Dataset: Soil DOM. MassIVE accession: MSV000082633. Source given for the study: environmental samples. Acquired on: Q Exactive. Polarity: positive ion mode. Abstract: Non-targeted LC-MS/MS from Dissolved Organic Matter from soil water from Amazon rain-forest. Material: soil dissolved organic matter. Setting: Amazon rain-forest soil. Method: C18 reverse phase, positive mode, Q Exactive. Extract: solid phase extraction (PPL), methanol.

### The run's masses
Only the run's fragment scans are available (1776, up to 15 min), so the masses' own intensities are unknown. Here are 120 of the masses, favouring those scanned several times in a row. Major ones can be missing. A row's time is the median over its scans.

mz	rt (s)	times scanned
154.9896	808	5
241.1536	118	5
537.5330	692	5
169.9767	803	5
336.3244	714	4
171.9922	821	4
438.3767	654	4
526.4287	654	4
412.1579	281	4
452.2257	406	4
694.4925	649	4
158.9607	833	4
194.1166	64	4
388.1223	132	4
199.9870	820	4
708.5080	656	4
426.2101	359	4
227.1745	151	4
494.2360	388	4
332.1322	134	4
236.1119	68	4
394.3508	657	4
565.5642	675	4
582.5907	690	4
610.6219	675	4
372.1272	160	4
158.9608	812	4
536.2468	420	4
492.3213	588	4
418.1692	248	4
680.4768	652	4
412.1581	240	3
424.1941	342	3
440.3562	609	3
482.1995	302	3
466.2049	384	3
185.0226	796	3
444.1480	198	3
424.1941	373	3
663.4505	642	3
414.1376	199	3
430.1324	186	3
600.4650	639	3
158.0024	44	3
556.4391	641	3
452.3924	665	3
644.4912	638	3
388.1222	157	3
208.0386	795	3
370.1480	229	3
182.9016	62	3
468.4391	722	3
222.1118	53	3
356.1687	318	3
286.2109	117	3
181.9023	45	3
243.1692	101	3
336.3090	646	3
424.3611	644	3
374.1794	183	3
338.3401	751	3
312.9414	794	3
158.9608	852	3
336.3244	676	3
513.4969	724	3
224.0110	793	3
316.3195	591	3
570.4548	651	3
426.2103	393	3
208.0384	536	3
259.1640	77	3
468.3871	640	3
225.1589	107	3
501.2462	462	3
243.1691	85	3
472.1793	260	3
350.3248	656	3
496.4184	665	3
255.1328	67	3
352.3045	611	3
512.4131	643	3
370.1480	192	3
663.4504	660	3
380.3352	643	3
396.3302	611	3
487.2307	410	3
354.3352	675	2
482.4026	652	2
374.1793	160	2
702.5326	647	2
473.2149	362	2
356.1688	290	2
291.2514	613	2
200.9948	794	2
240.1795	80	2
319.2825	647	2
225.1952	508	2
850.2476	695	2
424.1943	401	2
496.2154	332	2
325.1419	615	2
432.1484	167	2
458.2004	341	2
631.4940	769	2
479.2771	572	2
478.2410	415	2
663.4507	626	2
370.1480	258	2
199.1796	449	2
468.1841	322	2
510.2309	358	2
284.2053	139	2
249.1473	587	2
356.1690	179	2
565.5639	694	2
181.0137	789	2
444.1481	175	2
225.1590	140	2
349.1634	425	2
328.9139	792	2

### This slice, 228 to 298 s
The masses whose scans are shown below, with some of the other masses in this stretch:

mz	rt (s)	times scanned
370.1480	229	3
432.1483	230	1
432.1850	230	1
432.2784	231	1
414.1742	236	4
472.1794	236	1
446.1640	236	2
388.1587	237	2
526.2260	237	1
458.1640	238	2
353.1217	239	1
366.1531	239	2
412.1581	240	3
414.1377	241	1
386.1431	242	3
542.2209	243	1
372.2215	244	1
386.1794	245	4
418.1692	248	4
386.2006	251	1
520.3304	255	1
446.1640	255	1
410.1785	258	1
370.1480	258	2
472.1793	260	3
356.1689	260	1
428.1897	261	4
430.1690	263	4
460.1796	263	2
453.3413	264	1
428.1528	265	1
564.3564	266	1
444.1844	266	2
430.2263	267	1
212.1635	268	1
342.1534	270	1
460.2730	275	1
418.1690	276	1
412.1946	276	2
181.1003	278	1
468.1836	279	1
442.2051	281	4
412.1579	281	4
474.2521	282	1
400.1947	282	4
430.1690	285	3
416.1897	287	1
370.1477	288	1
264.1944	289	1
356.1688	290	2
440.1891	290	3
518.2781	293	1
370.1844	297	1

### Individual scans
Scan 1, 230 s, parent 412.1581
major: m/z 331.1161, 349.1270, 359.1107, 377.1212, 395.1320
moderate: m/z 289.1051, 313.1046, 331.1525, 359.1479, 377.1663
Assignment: C19H26NO9+; most likely C19H22O9 as [M+NH4]+. No structure assigned. Estimated probability 0.88.
Fragment ions:
- m/z 289.1051 C16H17O5+
- m/z 313.1046 C18H17O5+
- m/z 331.1161 C18H19O6+
- m/z 349.1270 C18H21O7+ loss of CH5NO2
- m/z 359.1107 C19H19O7+ loss of 2 H2O + NH3
- m/z 377.1212 C19H21O8+ loss of H2O + NH3
- m/z 395.1320 C19H23O9+ loss of NH3

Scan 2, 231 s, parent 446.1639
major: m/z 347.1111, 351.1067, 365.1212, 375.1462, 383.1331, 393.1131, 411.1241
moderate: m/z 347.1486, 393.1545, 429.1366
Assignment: C19H28NO11+; most likely C19H24O11 as [M+NH4]+. No structure assigned. This scan alone may not settle the call. Estimated probability 0.92.
Fragment ions:
- m/z 347.1111 C18H19O7+
- m/z 351.1067 C17H19O8+
- m/z 365.1212 C18H21O8+
- m/z 383.1331 C18H23O9+ loss of CH5NO2
- m/z 429.1366 C19H25O11+ loss of NH3

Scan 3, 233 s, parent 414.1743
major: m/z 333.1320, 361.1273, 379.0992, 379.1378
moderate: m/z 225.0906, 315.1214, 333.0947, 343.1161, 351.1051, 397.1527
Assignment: C19H28NO9+; most likely C19H24O9 as [M+NH4]+. No structure assigned. Estimated probability 0.95.
Fragment ions:
- m/z 225.0906 C15H13O2+
- m/z 315.1214 C18H19O5+
- m/z 333.0947 C17H17O7+
- m/z 333.1320 C18H21O6+
- m/z 343.1161 C19H19O6+
- m/z 351.1051 C17H19O8+
- m/z 361.1273 C19H21O7+ loss of 2 H2O + NH3
- m/z 379.1378 C19H23O8+ loss of H2O + NH3

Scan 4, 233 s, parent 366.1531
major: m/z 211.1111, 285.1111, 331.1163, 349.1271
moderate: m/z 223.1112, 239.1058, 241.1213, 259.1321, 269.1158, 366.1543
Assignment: C18H24NO7+; most likely C18H20O7 as [M+NH4]+. No structure assigned. Estimated probability 0.99.
Fragment ions:
- m/z 211.1111 C15H15O+
- m/z 223.1112 C16H15O+
- m/z 239.1058 C16H15O2+
- m/z 241.1213 C16H17O2+
- m/z 259.1321 C16H19O3+
- m/z 269.1158 C17H17O3+
- m/z 285.1111 C17H17O4+
- m/z 331.1163 C18H19O6+ loss of H2O + NH3
- m/z 349.1271 C18H21O7+ loss of NH3
- m/z 366.1543 C18H24NO7+ precursor

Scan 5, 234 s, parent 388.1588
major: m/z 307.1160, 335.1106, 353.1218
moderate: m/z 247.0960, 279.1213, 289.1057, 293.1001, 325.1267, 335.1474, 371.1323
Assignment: C17H26NO9+; most likely C17H22O9 as [M+NH4]+. No structure assigned. Estimated probability 0.97.
Fragment ions:
- m/z 247.0960 C14H15O4+
- m/z 279.1213 C15H19O5+
- m/z 289.1057 C16H17O5+
- m/z 293.1001 C15H17O6+
- m/z 307.1160 C16H19O6+
- m/z 325.1267 C16H21O7+ loss of CH5NO2
- m/z 335.1106 C17H19O7+ loss of 2 H2O + NH3
- m/z 353.1218 C17H21O8+ loss of H2O + NH3
- m/z 371.1323 C17H23O9+ loss of NH3

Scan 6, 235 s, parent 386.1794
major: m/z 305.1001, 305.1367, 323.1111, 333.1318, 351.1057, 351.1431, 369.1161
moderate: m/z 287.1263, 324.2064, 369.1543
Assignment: C18H28NO8+; most likely C18H24O8 as [M+NH4]+. No structure assigned. Estimated probability 0.97.
Fragment ions:
- m/z 287.1263 C17H19O4+
- m/z 305.1001 C16H17O6+
- m/z 305.1367 C17H21O5+
- m/z 323.1111 C16H19O7+
- m/z 333.1318 C18H21O6+ loss of 2 H2O + NH3
- m/z 351.1431 C18H23O7+ loss of H2O + NH3
- m/z 369.1543 C18H25O8+ loss of NH3

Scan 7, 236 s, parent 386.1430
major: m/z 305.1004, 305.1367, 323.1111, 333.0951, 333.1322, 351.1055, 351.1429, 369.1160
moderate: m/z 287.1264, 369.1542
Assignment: C17H24NO9+; most likely C17H20O9 as [M+NH4]+. No structure assigned. Estimated probability 0.93.
Fragment ions:
- m/z 305.1004 C16H17O6+
- m/z 323.1111 C16H19O7+ loss of CH5NO2
- m/z 333.0951 C17H17O7+ loss of 2 H2O + NH3
- m/z 351.1055 C17H19O8+ loss of H2O + NH3
- m/z 369.1160 C17H21O9+ loss of NH3

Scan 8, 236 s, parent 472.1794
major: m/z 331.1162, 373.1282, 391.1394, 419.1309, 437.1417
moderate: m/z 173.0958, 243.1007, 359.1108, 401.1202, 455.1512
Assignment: C21H30NO11+; most likely C21H26O11 as [M+NH4]+. No structure assigned. Estimated probability 0.95.
Fragment ions:
- m/z 173.0958 C12H13O+
- m/z 243.1007 C15H15O3+
- m/z 331.1162 C18H19O6+
- m/z 359.1108 C19H19O7+
- m/z 373.1282 C20H21O7+
- m/z 401.1202 C21H21O8+
- m/z 419.1309 C21H23O9+ loss of 2 H2O + NH3
- m/z 437.1417 C21H25O10+ loss of H2O + NH3
- m/z 455.1512 C21H27O11+ loss of NH3

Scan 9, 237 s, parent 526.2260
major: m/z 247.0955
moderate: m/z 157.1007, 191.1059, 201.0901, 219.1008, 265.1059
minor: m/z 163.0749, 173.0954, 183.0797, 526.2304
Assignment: Ion formula probably C25H36NO11+. Estimated probability 0.62.
Fragment ions:
- m/z 157.1007 C12H13+
- m/z 163.0749 C10H11O2+
- m/z 173.0954 C12H13O+
- m/z 183.0797 C13H11O+
- m/z 191.1059 C12H15O2+
- m/z 201.0901 C13H13O2+
- m/z 219.1008 C13H15O3+
- m/z 247.0955 C14H15O4+
- m/z 265.1059 C14H17O5+
- m/z 526.2304 C25H36NO11+ precursor

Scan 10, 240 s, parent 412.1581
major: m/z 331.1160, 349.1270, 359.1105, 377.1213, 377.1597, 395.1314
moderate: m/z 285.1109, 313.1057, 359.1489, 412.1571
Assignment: C19H26NO9+; most likely C19H22O9 as [M+NH4]+. No structure assigned. Estimated probability 0.88.
Fragment ions:
- m/z 285.1109 C17H17O4+
- m/z 313.1057 C18H17O5+
- m/z 331.1160 C18H19O6+
- m/z 349.1270 C18H21O7+ loss of CH5NO2
- m/z 359.1105 C19H19O7+ loss of 2 H2O + NH3
- m/z 377.1213 C19H21O8+ loss of H2O + NH3
- m/z 395.1314 C19H23O9+ loss of NH3
- m/z 412.1571 C19H26NO9+ precursor

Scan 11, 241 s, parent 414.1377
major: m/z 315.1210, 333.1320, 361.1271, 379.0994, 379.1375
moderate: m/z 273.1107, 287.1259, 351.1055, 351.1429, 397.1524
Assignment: C18H24NO10+; most likely C18H20O10 as [M+NH4]+. No structure assigned. Estimated probability 0.89.
Fragment ions:
- m/z 273.1107 C16H17O4+
- m/z 287.1259 C17H19O4+
- m/z 351.1055 C17H19O8+ loss of CH5NO2
- m/z 379.0994 C18H19O9+ loss of H2O + NH3

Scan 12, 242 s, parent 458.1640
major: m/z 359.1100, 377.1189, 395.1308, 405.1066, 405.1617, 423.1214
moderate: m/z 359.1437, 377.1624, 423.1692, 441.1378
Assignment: Ion formula probably C20H28NO11+. This scan alone may not settle the call. Estimated probability 0.85.
Fragment ions:
- m/z 359.1100 C19H19O7+
- m/z 395.1308 C19H23O9+ loss of CH5NO2
- m/z 405.1617 C17H27NO10+•
- m/z 441.1378 C20H25O11+ loss of NH3

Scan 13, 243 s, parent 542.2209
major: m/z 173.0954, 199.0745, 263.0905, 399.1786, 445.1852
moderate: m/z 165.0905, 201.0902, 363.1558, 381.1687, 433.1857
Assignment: Ion formula probably C25H36NO12+. Estimated probability 0.70.
Fragment ions:
- m/z 165.0905 C10H13O2+
- m/z 173.0954 C12H13O+
- m/z 199.0745 C13H11O2+
- m/z 201.0902 C13H13O2+
- m/z 263.0905 C14H15O5+
- m/z 381.1687 C23H25O5+
- m/z 399.1786 C23H27O6+
- m/z 433.1857 C23H29O8+
- m/z 445.1852 C24H29O8+

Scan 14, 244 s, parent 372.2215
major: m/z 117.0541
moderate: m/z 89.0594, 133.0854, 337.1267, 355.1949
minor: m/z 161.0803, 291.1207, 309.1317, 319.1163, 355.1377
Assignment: [M+NH4]+ of C15H30O9; a weak lead is COC(=O)COCCOCCOCCOCCOCCOCCO or something close to it. Estimated probability 0.51.
Candidates for C15H30O9 [M+NH4]+, with the chance of each:
- COC(=O)COCCOCCOCCOCCOCCOCCO: 0.17
- O=C(O)CCOCCOCCOCCOCCOCCOCCO: 0.04
- other: 0.79
Fragment ions:
- m/z 89.0594 C4H9O2+
- m/z 117.0541 C5H9O3+
- m/z 133.0854 C6H13O3+
- m/z 161.0803 C7H13O4+
- m/z 355.1949 C15H31O9+ loss of NH3

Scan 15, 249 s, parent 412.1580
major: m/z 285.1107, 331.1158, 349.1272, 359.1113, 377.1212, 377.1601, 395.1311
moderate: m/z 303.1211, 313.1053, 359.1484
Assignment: C19H26NO9+; most likely C19H22O9 as [M+NH4]+. No structure assigned. Estimated probability 0.90.
Fragment ions:
- m/z 285.1107 C17H17O4+
- m/z 303.1211 C17H19O5+
- m/z 313.1053 C18H17O5+
- m/z 331.1158 C18H19O6+
- m/z 349.1272 C18H21O7+ loss of CH5NO2
- m/z 359.1113 C19H19O7+ loss of 2 H2O + NH3
- m/z 377.1212 C19H21O8+ loss of H2O + NH3
- m/z 395.1311 C19H23O9+ loss of NH3

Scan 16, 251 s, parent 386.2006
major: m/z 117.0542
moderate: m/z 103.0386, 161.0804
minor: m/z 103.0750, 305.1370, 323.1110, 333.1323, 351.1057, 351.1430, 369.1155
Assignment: [M+NH4]+ of C15H28O10; a weak lead is COC(=O)COCCOCCOCCOCCOCCOCC(=O)O or something close to it. Estimated probability 0.51.
Candidates for C15H28O10 [M+NH4]+, with the chance of each:
- COC(=O)COCCOCCOCCOCCOCCOCC(=O)O: 0.25
- other: 0.75
Fragment ions:
- m/z 103.0386 C4H7O3+
- m/z 103.0750 C5H11O2+
- m/z 117.0542 C5H9O3+
- m/z 161.0804 C7H13O4+

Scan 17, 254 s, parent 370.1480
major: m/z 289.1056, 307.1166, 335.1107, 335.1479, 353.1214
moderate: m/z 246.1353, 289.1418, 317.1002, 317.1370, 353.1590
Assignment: C17H24NO8+; most likely C17H20O8 as [M+NH4]+. No structure assigned. Estimated probability 0.86.
Fragment ions:
- m/z 289.1056 C16H17O5+
- m/z 307.1166 C16H19O6+ loss of CH5NO2
- m/z 317.1002 C17H17O6+ loss of 2 H2O + NH3
- m/z 335.1107 C17H19O7+ loss of H2O + NH3
- m/z 353.1214 C17H21O8+ loss of NH3

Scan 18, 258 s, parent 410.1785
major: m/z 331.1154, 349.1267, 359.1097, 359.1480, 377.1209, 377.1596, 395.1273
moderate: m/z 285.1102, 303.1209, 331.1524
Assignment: Reads as metal adduct ion. Estimated probability 0.62.

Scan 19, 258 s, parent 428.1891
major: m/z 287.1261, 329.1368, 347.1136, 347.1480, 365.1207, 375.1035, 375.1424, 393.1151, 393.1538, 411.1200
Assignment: C20H30NO9+; most likely C20H26O9 as [M+NH4]+. No structure assigned. Estimated probability 0.95.
Fragment ions:
- m/z 287.1261 C17H19O4+
- m/z 329.1368 C19H21O5+
- m/z 347.1480 C19H23O6+
- m/z 365.1207 C18H21O8+
- m/z 375.1424 C20H23O7+ loss of 2 H2O + NH3
- m/z 393.1538 C20H25O8+ loss of H2O + NH3

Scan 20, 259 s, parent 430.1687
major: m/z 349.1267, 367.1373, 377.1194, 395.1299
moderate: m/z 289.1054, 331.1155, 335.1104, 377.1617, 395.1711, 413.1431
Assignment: C19H28NO10+; most likely C19H24O10 as [M+NH4]+. No structure assigned. Estimated probability 0.93.
Fragment ions:
- m/z 289.1054 C16H17O5+
- m/z 331.1155 C18H19O6+
- m/z 335.1104 C17H19O7+
- m/z 349.1267 C18H21O7+
- m/z 367.1373 C18H23O8+ loss of CH5NO2
- m/z 413.1431 C19H25O10+ loss of NH3

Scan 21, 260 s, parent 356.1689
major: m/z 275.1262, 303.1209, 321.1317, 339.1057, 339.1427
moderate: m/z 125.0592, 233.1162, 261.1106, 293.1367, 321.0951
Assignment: Probably not a sample metabolite as such: calcium adduct ion, CaC13H32O8+. Estimated probability 0.91.

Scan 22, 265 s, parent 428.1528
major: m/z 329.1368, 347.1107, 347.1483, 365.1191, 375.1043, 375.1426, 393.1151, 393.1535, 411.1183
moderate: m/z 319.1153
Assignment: C19H26NO10+; most likely C19H22O10 as [M+NH4]+. No structure assigned. Estimated probability 0.89.
Fragment ions:
- m/z 319.1153 C17H19O6+
- m/z 347.1107 C18H19O7+
- m/z 375.1043 C19H19O8+ loss of 2 H2O + NH3
- m/z 393.1151 C19H21O9+ loss of H2O + NH3

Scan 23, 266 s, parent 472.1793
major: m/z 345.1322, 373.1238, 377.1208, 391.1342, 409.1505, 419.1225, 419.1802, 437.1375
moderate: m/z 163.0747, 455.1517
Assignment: Ion formula probably C21H30NO11+. Estimated probability 0.82.
Fragment ions:
- m/z 163.0747 C10H11O2+
- m/z 345.1322 C19H21O6+
- m/z 377.1208 C19H21O8+
- m/z 455.1517 C21H27O11+ loss of NH3

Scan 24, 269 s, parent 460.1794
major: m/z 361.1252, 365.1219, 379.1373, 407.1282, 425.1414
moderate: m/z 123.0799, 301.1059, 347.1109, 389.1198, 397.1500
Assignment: Ion formula probably C20H30NO11+. Estimated probability 0.86.
Candidates for C20H26O11 [M+NH4]+, with the chance of each:
- Pasakbumin D, CC1=CC(=O)C(O)C2(C)C1CC1OC(=O)C(O)C3(O)C(O)(CO)C(O)C4(O)OCC13C42: 0.20
- other: 0.80
Fragment ions:
- m/z 123.0799 C8H11O+
- m/z 301.1059 C17H17O5+
- m/z 347.1109 C18H19O7+
- m/z 361.1252 C19H21O7+
- m/z 365.1219 C18H21O8+
- m/z 379.1373 C19H23O8+
- m/z 389.1198 C20H21O8+
- m/z 425.1414 C20H25O10+ loss of H2O + NH3

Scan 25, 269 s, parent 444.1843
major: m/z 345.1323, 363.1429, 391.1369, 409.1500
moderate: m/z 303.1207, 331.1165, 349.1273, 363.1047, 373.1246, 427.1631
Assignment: C20H30NO10+; most likely C20H26O10 as [M+NH4]+. No structure assigned. Estimated probability 0.94.
Fragment ions:
- m/z 303.1207 C17H19O5+
- m/z 331.1165 C18H19O6+
- m/z 345.1323 C19H21O6+
- m/z 349.1273 C18H21O7+
- m/z 363.1047 C18H19O8+
- m/z 363.1429 C19H23O7+
- m/z 391.1369 C20H23O8+ loss of 2 H2O + NH3

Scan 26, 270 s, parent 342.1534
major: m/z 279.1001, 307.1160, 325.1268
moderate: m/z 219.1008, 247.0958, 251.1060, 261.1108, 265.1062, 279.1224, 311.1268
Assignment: C16H24NO7+; most likely C16H20O7 as [M+NH4]+. No structure assigned. Estimated probability 0.91.
Fragment ions:
- m/z 219.1008 C13H15O3+
- m/z 247.0958 C14H15O4+
- m/z 261.1108 C15H17O4+
- m/z 265.1062 C14H17O5+ loss of C2H7NO2
- m/z 279.1224 C15H19O5+ loss of CH5NO2
- m/z 307.1160 C16H19O6+ loss of H2O + NH3
- m/z 325.1268 C16H21O7+ loss of NH3

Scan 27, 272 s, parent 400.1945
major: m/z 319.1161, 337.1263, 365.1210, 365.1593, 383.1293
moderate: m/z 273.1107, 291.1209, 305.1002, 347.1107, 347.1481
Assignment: C19H30NO8+; most likely C19H26O8 as [M+NH4]+. No structure assigned. Estimated probability 0.94.
Fragment ions:
- m/z 273.1107 C16H17O4+
- m/z 291.1209 C16H19O5+
- m/z 305.1002 C16H17O6+
- m/z 319.1161 C17H19O6+
- m/z 337.1263 C17H21O7+
- m/z 347.1481 C19H23O6+ loss of 2 H2O + NH3
- m/z 365.1593 C19H25O7+ loss of H2O + NH3

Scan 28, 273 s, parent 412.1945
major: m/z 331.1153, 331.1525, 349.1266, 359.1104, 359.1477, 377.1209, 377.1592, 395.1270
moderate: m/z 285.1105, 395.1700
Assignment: C20H30NO8+; most likely C20H26O8 as [M+NH4]+. No structure assigned. Estimated probability 0.95.
Fragment ions:
- m/z 285.1105 C17H17O4+
- m/z 331.1153 C18H19O6+
- m/z 331.1525 C19H23O5+
- m/z 349.1266 C18H21O7+
- m/z 359.1477 C20H23O6+ loss of 2 H2O + NH3
- m/z 377.1592 C20H25O7+ loss of H2O + NH3
- m/z 395.1700 C20H27O8+ loss of NH3

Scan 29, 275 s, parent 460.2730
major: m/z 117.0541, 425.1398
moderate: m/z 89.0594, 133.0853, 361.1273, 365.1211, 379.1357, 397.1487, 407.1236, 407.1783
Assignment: [M+NH4]+ of C19H38O11, probably O=C(O)CCOCCOCCOCCOCCOCCOCCOCCOCCO. Estimated probability 0.71.
Candidates for C19H38O11 [M+NH4]+, with the chance of each:
- O=C(O)CCOCCOCCOCCOCCOCCOCCOCCOCCO: 0.71
- other: 0.29
Fragment ions:
- m/z 89.0594 C4H9O2+ (piece *CCOCCO)
- m/z 117.0541 C5H9O3+
- m/z 133.0853 C6H13O3+ (piece *CCOCCOCCO)

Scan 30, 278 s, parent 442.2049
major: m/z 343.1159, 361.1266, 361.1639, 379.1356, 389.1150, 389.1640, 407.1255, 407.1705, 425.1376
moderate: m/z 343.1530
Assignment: C21H32NO9+; most likely C21H28O9 as [M+NH4]+. No structure assigned. Estimated probability 0.89.
Fragment ions:
- m/z 343.1159 C19H19O6+
- m/z 343.1530 C20H23O5+
- m/z 361.1266 C19H21O7+
- m/z 361.1639 C20H25O6+
- m/z 379.1356 C19H23O8+

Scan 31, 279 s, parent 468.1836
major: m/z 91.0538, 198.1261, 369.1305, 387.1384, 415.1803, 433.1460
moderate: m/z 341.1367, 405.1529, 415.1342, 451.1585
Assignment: Ion formula probably C22H30NO10+. Estimated probability 0.81.
Fragment ions:
- m/z 91.0538 C7H7+
- m/z 198.1261 C14H16N+
- m/z 341.1367 C20H21O5+
- m/z 369.1305 C21H21O6+
- m/z 405.1529 C21H25O8+ loss of CH5NO2
- m/z 415.1803 C19H29NO9+•
- m/z 433.1460 C22H25O9+ loss of H2O + NH3
- m/z 451.1585 C22H27O10+ loss of NH3

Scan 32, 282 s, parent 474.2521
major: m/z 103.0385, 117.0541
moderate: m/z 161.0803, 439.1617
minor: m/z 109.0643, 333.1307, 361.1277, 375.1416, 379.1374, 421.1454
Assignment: [M+NH4]+ of C19H36O12; a weak lead is COC(=O)COCCOCCOCCOCCOCCOCCOCCOCC(=O)O or something close to it. Estimated probability 0.50. Likely class: Carboxylic acids and derivatives.
Candidates for C19H36O12 [M+NH4]+, with the chance of each:
- COC(=O)COCCOCCOCCOCCOCCOCCOCCOCC(=O)O: 0.20
- other: 0.80
Fragment ions:
- m/z 103.0385 C4H7O3+
- m/z 109.0643 C7H9O+
- m/z 117.0541 C5H9O3+
- m/z 161.0803 C7H13O4+

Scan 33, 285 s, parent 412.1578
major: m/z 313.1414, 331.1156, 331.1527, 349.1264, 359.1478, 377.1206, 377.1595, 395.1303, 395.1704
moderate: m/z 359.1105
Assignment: C19H26NO9+; most likely C19H22O9 as [M+NH4]+. No structure assigned. Estimated probability 0.88.
Fragment ions:
- m/z 331.1156 C18H19O6+
- m/z 349.1264 C18H21O7+ loss of CH5NO2
- m/z 359.1105 C19H19O7+ loss of 2 H2O + NH3
- m/z 377.1206 C19H21O8+ loss of H2O + NH3
- m/z 395.1303 C19H23O9+ loss of NH3

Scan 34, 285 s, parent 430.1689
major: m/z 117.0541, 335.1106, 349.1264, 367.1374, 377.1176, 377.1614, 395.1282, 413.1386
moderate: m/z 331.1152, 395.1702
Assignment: C19H28NO10+; most likely C19H24O10 as [M+NH4]+. No structure assigned. Estimated probability 0.94.
Fragment ions:
- m/z 117.0541 C5H9O3+
- m/z 331.1152 C18H19O6+
- m/z 335.1106 C17H19O7+
- m/z 349.1264 C18H21O7+
- m/z 367.1374 C18H23O8+ loss of CH5NO2

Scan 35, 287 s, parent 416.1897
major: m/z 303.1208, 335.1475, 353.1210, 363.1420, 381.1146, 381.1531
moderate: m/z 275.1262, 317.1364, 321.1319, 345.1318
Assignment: C19H30NO9+; most likely C19H26O9 as [M+NH4]+. No structure assigned. This scan alone may not settle the call. Estimated probability 0.93.
Fragment ions:
- m/z 275.1262 C16H19O4+
- m/z 303.1208 C17H19O5+
- m/z 317.1364 C18H21O5+
- m/z 321.1319 C17H21O6+
- m/z 335.1475 C18H23O6+
- m/z 345.1318 C19H21O6+
- m/z 353.1210 C17H21O8+
- m/z 363.1420 C19H23O7+ loss of 2 H2O + NH3
- m/z 381.1531 C19H25O8+ loss of H2O + NH3

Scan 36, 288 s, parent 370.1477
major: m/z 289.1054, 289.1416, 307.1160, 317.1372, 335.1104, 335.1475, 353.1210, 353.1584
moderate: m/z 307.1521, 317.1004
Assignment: C17H24NO8+; most likely C17H20O8 as [M+NH4]+. No structure assigned. Estimated probability 0.86.
Fragment ions:
- m/z 289.1054 C16H17O5+
- m/z 307.1160 C16H19O6+ loss of CH5NO2
- m/z 317.1004 C17H17O6+ loss of 2 H2O + NH3
- m/z 335.1104 C17H19O7+ loss of H2O + NH3
- m/z 353.1210 C17H21O8+ loss of NH3

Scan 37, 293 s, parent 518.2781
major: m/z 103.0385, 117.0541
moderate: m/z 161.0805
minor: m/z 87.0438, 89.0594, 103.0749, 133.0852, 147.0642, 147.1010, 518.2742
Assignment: Tentatively COC(=O)COCCOCCOCCOCCOCCOCCOCCOCCOCC(=O)O (C21H40O13, [M+NH4]+). Estimated probability 0.67. Likely class: Carboxylic acids and derivatives.
Candidates for C21H40O13 [M+NH4]+, with the chance of each:
- COC(=O)COCCOCCOCCOCCOCCOCCOCCOCCOCC(=O)O: 0.67
- other: 0.33
Fragment ions:
- m/z 87.0438 C4H7O2+
- m/z 89.0594 C4H9O2+
- m/z 103.0385 C4H7O3+
- m/z 103.0749 C5H11O2+
- m/z 117.0541 C5H9O3+
- m/z 133.0852 C6H13O3+
- m/z 161.0805 C7H13O4+
- m/z 518.2742 C21H44NO13+ precursor

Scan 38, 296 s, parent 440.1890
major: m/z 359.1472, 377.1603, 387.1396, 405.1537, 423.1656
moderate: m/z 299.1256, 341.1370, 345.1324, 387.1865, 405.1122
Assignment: Ion formula C21H30NO9+; adduct and structure open. Estimated probability 0.99.
Fragment ions:
- m/z 299.1256 C18H19O4+
- m/z 341.1370 C20H21O5+
- m/z 345.1324 C19H21O6+
- m/z 359.1472 C20H23O6+
- m/z 387.1865 C18H29NO8+•
- m/z 405.1537 C21H25O8+ loss of H2O + NH3

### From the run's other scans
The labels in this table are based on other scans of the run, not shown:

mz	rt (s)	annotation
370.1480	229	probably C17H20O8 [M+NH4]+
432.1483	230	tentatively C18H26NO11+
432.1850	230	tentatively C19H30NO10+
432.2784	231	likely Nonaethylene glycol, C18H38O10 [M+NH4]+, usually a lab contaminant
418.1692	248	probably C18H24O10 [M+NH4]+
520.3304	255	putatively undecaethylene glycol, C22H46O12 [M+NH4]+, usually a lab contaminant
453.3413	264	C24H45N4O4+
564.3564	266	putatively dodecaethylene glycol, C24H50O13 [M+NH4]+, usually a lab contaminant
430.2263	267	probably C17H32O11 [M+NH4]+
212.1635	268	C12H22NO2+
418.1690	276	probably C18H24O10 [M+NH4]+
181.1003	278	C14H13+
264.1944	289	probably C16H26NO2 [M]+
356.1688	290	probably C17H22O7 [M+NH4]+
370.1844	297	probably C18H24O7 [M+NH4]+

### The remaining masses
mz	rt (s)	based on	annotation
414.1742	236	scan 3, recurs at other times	probably C19H24O9 [M+NH4]+ (perhaps background, or a peak's tail)
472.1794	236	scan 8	probably C21H26O11 [M+NH4]+
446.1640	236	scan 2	probably C19H24O11 [M+NH4]+
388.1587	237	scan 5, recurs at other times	probably C17H22O9 [M+NH4]+ (perhaps background, or a peak's tail)
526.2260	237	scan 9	tentatively C25H36NO11+
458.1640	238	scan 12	tentatively C20H28NO11+
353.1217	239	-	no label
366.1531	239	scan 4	probably C18H20O7 [M+NH4]+
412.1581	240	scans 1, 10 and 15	probably C19H22O9 [M+NH4]+
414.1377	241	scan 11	probably C18H20O10 [M+NH4]+
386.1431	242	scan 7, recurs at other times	probably C17H20O9 [M+NH4]+ (perhaps background, or a peak's tail)
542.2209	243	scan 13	tentatively C25H36NO12+
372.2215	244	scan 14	tentatively COC(=O)COCCOCCOCCOCCOCCOCCO or an isomer, C15H30O9 [M+NH4]+, usually a lab contaminant
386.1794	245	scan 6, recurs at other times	probably C18H24O8 [M+NH4]+ (perhaps background, or a peak's tail)
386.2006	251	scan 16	tentatively COC(=O)COCCOCCOCCOCCOCCOCC(=O)O or an isomer, C15H28O10 [M+NH4]+, usually a lab contaminant
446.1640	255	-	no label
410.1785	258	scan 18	probably a metal adduct ion
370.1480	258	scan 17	probably C17H20O8 [M+NH4]+
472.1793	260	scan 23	tentatively C21H30NO11+
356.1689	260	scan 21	probably a calcium adduct ion
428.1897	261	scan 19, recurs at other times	probably C20H26O9 [M+NH4]+ (perhaps background, or a peak's tail)
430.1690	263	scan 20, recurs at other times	probably C19H24O10 [M+NH4]+ (perhaps background, or a peak's tail)
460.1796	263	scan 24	tentatively C20H30NO11+
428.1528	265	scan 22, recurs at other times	probably C19H22O10 [M+NH4]+ (perhaps background, or a peak's tail)
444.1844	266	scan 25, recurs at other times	probably C20H26O10 [M+NH4]+ (perhaps background, or a peak's tail)
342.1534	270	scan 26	probably C16H20O7 [M+NH4]+
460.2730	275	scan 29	likely O=C(O)CCOCCOCCOCCOCCOCCOCCOCCOCCO, C19H38O11 [M+NH4]+, usually a lab contaminant
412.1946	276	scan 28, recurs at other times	probably C20H26O8 [M+NH4]+ (perhaps background, or a peak's tail)
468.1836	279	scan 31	tentatively C22H30NO10+
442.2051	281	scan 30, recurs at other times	probably C21H28O9 [M+NH4]+ (perhaps background, or a peak's tail)
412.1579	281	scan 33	probably C19H22O9 [M+NH4]+
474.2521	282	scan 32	tentatively COC(=O)COCCOCCOCCOCCOCCOCCOCCOCC(=O)O or an isomer, C19H36O12 [M+NH4]+, usually a lab contaminant
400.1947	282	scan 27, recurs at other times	probably C19H26O8 [M+NH4]+ (perhaps background, or a peak's tail)
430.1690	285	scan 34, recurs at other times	probably C19H24O10 [M+NH4]+ (perhaps background, or a peak's tail)
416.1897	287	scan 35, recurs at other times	probably C19H26O9 [M+NH4]+ (perhaps background, or a peak's tail)
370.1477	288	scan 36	probably C17H20O8 [M+NH4]+
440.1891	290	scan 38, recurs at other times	C21H30NO9+ (perhaps background, or a peak's tail)
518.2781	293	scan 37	tentatively COC(=O)COCCOCCOCCOCCOCCOCCOCCOCCOCC(=O)O, C21H40O13 [M+NH4]+, usually a lab contaminant